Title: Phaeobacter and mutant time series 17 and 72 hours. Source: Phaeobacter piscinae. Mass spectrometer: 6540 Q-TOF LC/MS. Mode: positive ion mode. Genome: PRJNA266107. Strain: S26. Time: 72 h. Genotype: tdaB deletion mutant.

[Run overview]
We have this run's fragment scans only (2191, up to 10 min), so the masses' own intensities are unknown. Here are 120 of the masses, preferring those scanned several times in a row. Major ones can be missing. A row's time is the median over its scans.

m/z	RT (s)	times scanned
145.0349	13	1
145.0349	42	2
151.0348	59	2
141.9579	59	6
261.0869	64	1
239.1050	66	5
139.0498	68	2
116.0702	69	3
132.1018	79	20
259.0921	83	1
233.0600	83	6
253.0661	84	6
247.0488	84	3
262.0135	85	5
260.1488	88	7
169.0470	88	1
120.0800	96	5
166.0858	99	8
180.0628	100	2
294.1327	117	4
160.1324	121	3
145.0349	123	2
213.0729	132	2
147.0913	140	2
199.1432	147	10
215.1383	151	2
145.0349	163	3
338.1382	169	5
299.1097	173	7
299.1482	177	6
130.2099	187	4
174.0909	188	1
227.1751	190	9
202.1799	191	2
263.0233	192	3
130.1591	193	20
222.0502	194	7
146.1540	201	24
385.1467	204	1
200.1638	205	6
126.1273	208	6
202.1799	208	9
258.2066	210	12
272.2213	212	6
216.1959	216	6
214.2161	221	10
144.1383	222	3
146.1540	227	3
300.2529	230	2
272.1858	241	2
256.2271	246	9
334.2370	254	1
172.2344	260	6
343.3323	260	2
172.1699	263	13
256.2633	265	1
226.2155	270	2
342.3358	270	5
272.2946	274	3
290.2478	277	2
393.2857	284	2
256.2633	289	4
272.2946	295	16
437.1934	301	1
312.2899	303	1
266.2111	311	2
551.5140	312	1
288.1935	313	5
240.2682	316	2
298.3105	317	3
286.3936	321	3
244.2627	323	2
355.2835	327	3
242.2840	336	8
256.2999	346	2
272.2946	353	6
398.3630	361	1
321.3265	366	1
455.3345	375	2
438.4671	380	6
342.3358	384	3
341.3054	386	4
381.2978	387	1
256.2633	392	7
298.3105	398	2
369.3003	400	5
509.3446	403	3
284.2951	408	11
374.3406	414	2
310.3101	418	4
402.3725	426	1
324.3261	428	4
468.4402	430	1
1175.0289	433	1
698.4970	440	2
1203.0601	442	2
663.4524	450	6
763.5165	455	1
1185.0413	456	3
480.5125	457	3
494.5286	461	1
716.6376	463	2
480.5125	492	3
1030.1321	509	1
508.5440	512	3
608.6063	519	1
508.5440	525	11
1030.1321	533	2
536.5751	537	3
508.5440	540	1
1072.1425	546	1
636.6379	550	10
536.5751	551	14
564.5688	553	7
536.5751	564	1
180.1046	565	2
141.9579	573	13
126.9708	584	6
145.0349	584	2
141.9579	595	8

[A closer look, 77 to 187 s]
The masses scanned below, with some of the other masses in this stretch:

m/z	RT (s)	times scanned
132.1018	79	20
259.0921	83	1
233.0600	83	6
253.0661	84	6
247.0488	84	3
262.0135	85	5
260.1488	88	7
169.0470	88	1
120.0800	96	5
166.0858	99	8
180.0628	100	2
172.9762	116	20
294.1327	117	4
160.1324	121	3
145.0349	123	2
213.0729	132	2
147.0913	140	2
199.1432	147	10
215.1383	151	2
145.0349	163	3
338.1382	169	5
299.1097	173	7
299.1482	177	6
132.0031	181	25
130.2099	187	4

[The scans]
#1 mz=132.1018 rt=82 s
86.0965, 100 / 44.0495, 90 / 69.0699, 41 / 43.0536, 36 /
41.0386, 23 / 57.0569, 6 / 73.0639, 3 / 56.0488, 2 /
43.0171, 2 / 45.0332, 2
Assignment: [M+H]+ of C6H13NO2; a weak lead is Isoleucine, CCC(C)C(N)C(=O)O or something close to it. Estimated probability 0.66. Likely class: Carboxylic acids and derivatives.
Fragment ions: 41.0386 C3H5+ | 43.0536 C3H7+ | 44.0495 C2H6N+ | 69.0699 C5H9+ | 86.0965 C5H12N+

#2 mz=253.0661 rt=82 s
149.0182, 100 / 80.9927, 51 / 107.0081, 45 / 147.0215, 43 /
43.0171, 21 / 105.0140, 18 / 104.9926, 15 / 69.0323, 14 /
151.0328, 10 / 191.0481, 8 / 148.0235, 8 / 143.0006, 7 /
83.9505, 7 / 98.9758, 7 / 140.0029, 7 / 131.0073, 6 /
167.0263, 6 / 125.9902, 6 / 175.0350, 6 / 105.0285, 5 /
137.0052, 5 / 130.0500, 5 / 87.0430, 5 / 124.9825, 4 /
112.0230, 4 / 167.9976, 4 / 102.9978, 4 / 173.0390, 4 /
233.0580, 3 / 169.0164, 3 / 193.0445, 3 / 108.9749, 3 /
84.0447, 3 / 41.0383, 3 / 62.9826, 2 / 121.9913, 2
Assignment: Precursor loses C6H10O4 to 107.0081. Low-mass fragments fit 43.0171 C2H3O+.

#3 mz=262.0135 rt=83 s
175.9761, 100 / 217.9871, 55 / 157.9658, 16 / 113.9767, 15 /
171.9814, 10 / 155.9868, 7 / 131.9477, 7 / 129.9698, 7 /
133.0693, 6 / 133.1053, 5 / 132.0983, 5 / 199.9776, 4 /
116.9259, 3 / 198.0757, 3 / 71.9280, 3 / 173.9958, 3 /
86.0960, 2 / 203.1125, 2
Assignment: Reads as inorganic or metal-containing ion. Estimated probability 0.80.

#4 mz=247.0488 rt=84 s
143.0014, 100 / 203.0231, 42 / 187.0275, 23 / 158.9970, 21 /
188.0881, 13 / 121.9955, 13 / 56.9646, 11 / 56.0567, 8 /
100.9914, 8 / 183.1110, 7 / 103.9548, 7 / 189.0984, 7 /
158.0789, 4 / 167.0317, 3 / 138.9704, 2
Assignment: Ranked ion formulas (unconfirmed): C6H17O6P2+, score 0.51; C7H11N4O4S+, score 0.16. If right, neutral C6H16O6P2, [M+H]+. Assuming C6H17O6P2+: fragments: 203.0231 C4H13O5P2+, 187.0275 C4H13O4P2+, 158.9970 C2H9O4P2+, 143.0014 C2H9O3P2+. Precursor loses C2H4O2 to 187.0275.

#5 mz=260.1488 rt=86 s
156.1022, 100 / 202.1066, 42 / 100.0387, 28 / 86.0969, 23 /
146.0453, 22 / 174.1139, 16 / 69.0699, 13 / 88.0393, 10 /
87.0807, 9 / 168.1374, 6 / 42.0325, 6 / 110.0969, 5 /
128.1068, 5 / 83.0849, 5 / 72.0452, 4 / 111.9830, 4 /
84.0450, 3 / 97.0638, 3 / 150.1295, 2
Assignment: C12H22NO5+; most likely C12H21NO5 as [M+H]+. No structure assigned. Estimated probability 0.95. Likely class: Carboxylic acids and derivatives.
Fragment ions: 69.0699 C5H9+ | 83.0849 C6H11+ | 86.0969 C5H12N+ | 87.0807 C5H11O+ | 88.0393 C3H6NO2+ | 100.0387 C4H6NO2+ | 110.0969 C7H12N+ | 128.1068 C7H14NO+ | 146.0453 C5H8NO4+ | 156.1022 C8H14NO2+ | 168.1374 C10H18NO+ | 202.1066 C9H16NO4+

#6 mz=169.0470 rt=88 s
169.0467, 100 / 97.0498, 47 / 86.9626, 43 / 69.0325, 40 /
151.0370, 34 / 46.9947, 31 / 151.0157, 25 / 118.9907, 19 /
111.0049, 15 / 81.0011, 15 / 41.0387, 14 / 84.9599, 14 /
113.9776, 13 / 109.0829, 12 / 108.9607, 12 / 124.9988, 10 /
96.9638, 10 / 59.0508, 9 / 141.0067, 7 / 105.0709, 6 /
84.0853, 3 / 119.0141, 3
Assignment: Precursor loses H2O to 151.0370. Low-mass fragments fit 97.0498 C3H5N4+, 41.0387 C3H5+.

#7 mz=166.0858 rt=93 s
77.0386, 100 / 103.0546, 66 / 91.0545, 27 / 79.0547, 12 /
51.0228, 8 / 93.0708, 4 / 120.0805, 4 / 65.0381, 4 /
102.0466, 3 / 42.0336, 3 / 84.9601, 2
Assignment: Phenylalanine, C9H11NO2, [M+H]+, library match (level 2). SMILES NC(Cc1ccccc1)C(=O)O.
Fragment ions: 42.0336 C2H4N+ | 51.0228 C4H3+ | 65.0381 C5H5+ | 77.0386 C6H5+ phenyl | 79.0547 C6H7+ (piece *c1ccccc1) | 91.0545 C7H7+ benzyl/tropylium | 93.0708 C7H9+ (piece *Cc1ccccc1) | 103.0546 C8H7+ | 120.0805 C8H10N+ phenylalanine immonium

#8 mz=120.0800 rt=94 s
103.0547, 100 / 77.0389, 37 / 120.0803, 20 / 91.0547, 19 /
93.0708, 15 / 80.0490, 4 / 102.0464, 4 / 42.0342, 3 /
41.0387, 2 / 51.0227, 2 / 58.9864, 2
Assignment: Composition C8H10N+; not identified further. Estimated probability 1.00.
Fragment ions: 77.0389 C6H5+ | 91.0547 C7H7+ | 93.0708 C7H9+ | 103.0547 C8H7+ | 120.0803 C8H10N+ precursor

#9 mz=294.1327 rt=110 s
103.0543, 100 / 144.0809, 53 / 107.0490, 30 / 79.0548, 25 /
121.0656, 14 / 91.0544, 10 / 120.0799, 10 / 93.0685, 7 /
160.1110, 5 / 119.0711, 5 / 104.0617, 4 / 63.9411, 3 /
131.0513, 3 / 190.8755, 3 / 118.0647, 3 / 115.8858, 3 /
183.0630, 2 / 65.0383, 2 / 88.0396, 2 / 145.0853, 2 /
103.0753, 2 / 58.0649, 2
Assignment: C15H20NO5+; most likely C15H19NO5 as [M+H]+. No structure assigned. Estimated probability 0.91. Likely class: Carboxylic acids and derivatives.
Fragment ions: 79.0548 C6H7+ | 91.0544 C7H7+ | 103.0543 C8H7+ | 107.0490 C7H7O+ | 119.0711 C5H11O3+ | 120.0799 C8H10N+ | 121.0656 C8H9O+ | 144.0809 C10H10N+ | 160.1110 C11H14N+

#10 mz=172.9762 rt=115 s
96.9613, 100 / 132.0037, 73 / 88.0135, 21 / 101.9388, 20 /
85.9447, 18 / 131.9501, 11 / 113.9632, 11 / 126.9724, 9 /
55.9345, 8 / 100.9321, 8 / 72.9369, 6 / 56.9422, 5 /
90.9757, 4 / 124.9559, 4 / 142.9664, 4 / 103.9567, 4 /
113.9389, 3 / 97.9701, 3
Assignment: Reads as inorganic or metal-containing ion. Estimated probability 0.80.

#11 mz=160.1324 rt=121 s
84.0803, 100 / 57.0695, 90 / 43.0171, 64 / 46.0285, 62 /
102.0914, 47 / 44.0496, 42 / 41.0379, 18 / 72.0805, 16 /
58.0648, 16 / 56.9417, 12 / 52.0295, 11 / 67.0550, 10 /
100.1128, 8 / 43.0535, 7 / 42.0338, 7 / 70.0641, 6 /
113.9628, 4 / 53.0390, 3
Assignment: Composition C8H18NO2+; not identified further. Estimated probability 1.00.
Fragment ions: 41.0379 C3H5+ | 42.0338 C2H4N+ | 43.0171 C2H3O+ | 43.0535 C3H7+ | 44.0496 C2H6N+ | 46.0285 CH4NO+ | 57.0695 C4H9+ | 58.0648 C3H8N+ | 67.0550 C5H7+ | 70.0641 C4H8N+ | 72.0805 C4H10N+ | 84.0803 C5H10N+ | 100.1128 C6H14N+ | 102.0914 C5H12NO+

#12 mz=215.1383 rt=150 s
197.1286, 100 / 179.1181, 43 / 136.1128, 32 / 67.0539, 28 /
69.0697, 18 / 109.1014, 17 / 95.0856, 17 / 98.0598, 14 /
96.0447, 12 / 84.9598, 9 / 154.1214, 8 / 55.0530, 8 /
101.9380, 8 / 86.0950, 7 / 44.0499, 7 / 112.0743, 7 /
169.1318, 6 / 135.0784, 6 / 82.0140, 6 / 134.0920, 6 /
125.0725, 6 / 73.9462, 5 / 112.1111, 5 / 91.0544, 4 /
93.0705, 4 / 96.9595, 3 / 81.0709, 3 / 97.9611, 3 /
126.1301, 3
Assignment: C10H19N2O3+; most likely C10H18N2O3 as [M+H]+. No structure assigned. Estimated probability 0.95.
Fragment ions: 44.0499 C2H6N+ | 55.0530 C4H7+ | 67.0539 C5H7+ | 69.0697 C5H9+ | 91.0544 C7H7+ | 93.0705 C7H9+ | 95.0856 C7H11+ | 96.0447 C5H6NO+ | 98.0598 C5H8NO+ | 109.1014 C8H13+ | 112.1111 C7H14N+ | 136.1128 C9H14N+ | 154.1214 C9H16NO+ | 179.1181 C10H15N2O+ | 197.1286 C10H17N2O2+

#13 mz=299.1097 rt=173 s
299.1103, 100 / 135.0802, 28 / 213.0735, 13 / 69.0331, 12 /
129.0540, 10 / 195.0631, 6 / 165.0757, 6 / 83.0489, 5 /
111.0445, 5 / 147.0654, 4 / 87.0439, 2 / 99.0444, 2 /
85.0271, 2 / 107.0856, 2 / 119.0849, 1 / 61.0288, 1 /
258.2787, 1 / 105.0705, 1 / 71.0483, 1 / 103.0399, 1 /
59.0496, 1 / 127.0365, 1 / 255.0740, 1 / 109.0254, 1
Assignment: C12H20NaO7+; most likely C12H20O7 as [M+Na]+. No structure assigned. Estimated probability 0.80.
Fragment ions: 69.0331 C4H5O+ | 83.0489 C5H7O+ | 87.0439 C4H7O2+ | 99.0444 C5H7O2+ | 107.0856 C8H11+ | 111.0445 C6H7O2+ | 119.0849 C9H11+ | 129.0540 C6H9O3+ | 135.0802 C9H11O+ | 147.0654 C6H11O4+ | 165.0757 C6H13O5+ | 195.0631 C8H12NaO4+ | 213.0735 C8H14NaO5+ | 299.1103 C12H20NaO7+ precursor
Candidates for C12H20O7 [M+Na]+, with the chance of each: 3R-[3R-(3R-Hydroxybutyryloxy)-butyryloxy)buteric acid, CC(O)CC(=O)OC(C)CC(=O)OC(C)CC(=O)O 49% | other 51%

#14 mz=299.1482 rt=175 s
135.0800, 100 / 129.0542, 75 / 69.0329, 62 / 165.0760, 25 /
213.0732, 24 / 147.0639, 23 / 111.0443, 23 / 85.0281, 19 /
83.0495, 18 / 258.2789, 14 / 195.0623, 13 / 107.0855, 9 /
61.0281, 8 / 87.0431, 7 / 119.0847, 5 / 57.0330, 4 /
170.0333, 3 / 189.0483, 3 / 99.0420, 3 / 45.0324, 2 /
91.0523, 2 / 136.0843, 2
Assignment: C15H23O6+; most likely C15H22O6 as [M+H]+. No structure assigned. Estimated probability 0.96.
Fragment ions: 57.0330 C3H5O+ | 61.0281 C2H5O2+ | 69.0329 C4H5O+ | 83.0495 C5H7O+ | 85.0281 C4H5O2+ | 87.0431 C4H7O2+ | 107.0855 C8H11+ | 111.0443 C6H7O2+ | 119.0847 C9H11+ | 129.0542 C6H9O3+ | 135.0800 C9H11O+ | 147.0639 C6H11O4+ | 165.0760 C6H13O5+
Candidates for C15H22O6 [M+H]+, with the chance of each: Cc1ccc(C2OCC(O)C(C(O)C(O)CO)O2)cc1C 14% | Cc1ccc(C2OC(CO)C(O)C(C(O)CO)O2)cc1C 11% | Cc1ccc(C2OCC(O)C(C(O)C(O)CO)O2)c(C)c1 5% | other 70%

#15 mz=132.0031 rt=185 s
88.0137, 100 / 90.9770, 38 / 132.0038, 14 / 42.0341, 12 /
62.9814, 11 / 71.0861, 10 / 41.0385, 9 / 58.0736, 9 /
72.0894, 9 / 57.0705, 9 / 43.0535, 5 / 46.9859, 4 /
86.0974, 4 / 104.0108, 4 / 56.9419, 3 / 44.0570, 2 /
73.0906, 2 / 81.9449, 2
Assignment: Probably not a sample metabolite as such: salt cluster ion, C3H4NO2Na2+. This scan alone may not settle the call. Estimated probability 0.95.

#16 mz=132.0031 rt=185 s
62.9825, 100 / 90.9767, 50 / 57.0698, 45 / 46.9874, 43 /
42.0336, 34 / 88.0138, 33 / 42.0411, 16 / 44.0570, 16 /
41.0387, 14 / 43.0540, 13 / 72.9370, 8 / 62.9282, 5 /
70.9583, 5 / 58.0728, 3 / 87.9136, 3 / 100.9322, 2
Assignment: Probably not a sample metabolite as such: salt cluster ion, C3H4NO2Na2+. This scan alone may not settle the call. Estimated probability 0.95.

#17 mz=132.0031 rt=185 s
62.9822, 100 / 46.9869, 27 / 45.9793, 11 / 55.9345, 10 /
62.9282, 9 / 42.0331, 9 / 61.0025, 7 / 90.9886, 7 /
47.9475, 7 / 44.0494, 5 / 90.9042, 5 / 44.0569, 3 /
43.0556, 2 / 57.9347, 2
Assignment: Reads as inorganic or metal-containing ion. Estimated probability 0.80.

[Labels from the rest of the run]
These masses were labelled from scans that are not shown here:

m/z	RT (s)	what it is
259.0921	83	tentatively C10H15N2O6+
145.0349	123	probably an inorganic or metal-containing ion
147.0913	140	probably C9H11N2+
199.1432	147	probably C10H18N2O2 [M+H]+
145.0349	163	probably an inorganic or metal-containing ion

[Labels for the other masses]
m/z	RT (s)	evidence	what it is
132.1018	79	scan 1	tentatively Isoleucine or an isomer, C6H13NO2 [M+H]+
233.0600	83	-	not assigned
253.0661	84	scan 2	not assigned
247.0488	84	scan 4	not assigned
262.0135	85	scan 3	probably an inorganic or metal-containing ion
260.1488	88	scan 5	probably C12H21NO5 [M+H]+
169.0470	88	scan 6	not assigned
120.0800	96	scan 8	C8H10N+
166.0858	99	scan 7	putatively Phenylalanine, C9H11NO2 [M+H]+
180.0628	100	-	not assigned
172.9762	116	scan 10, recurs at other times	probably an inorganic or metal-containing ion (perhaps background, or a peak's tail)
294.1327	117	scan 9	probably C15H19NO5 [M+H]+
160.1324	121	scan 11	C8H18NO2+
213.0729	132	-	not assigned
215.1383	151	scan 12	probably C10H18N2O3 [M+H]+
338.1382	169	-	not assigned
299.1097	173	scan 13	probably C12H20O7 [M+Na]+
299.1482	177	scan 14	probably C15H22O6 [M+H]+
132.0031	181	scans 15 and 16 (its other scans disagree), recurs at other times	probably a salt cluster ion (perhaps background, or a peak's tail)
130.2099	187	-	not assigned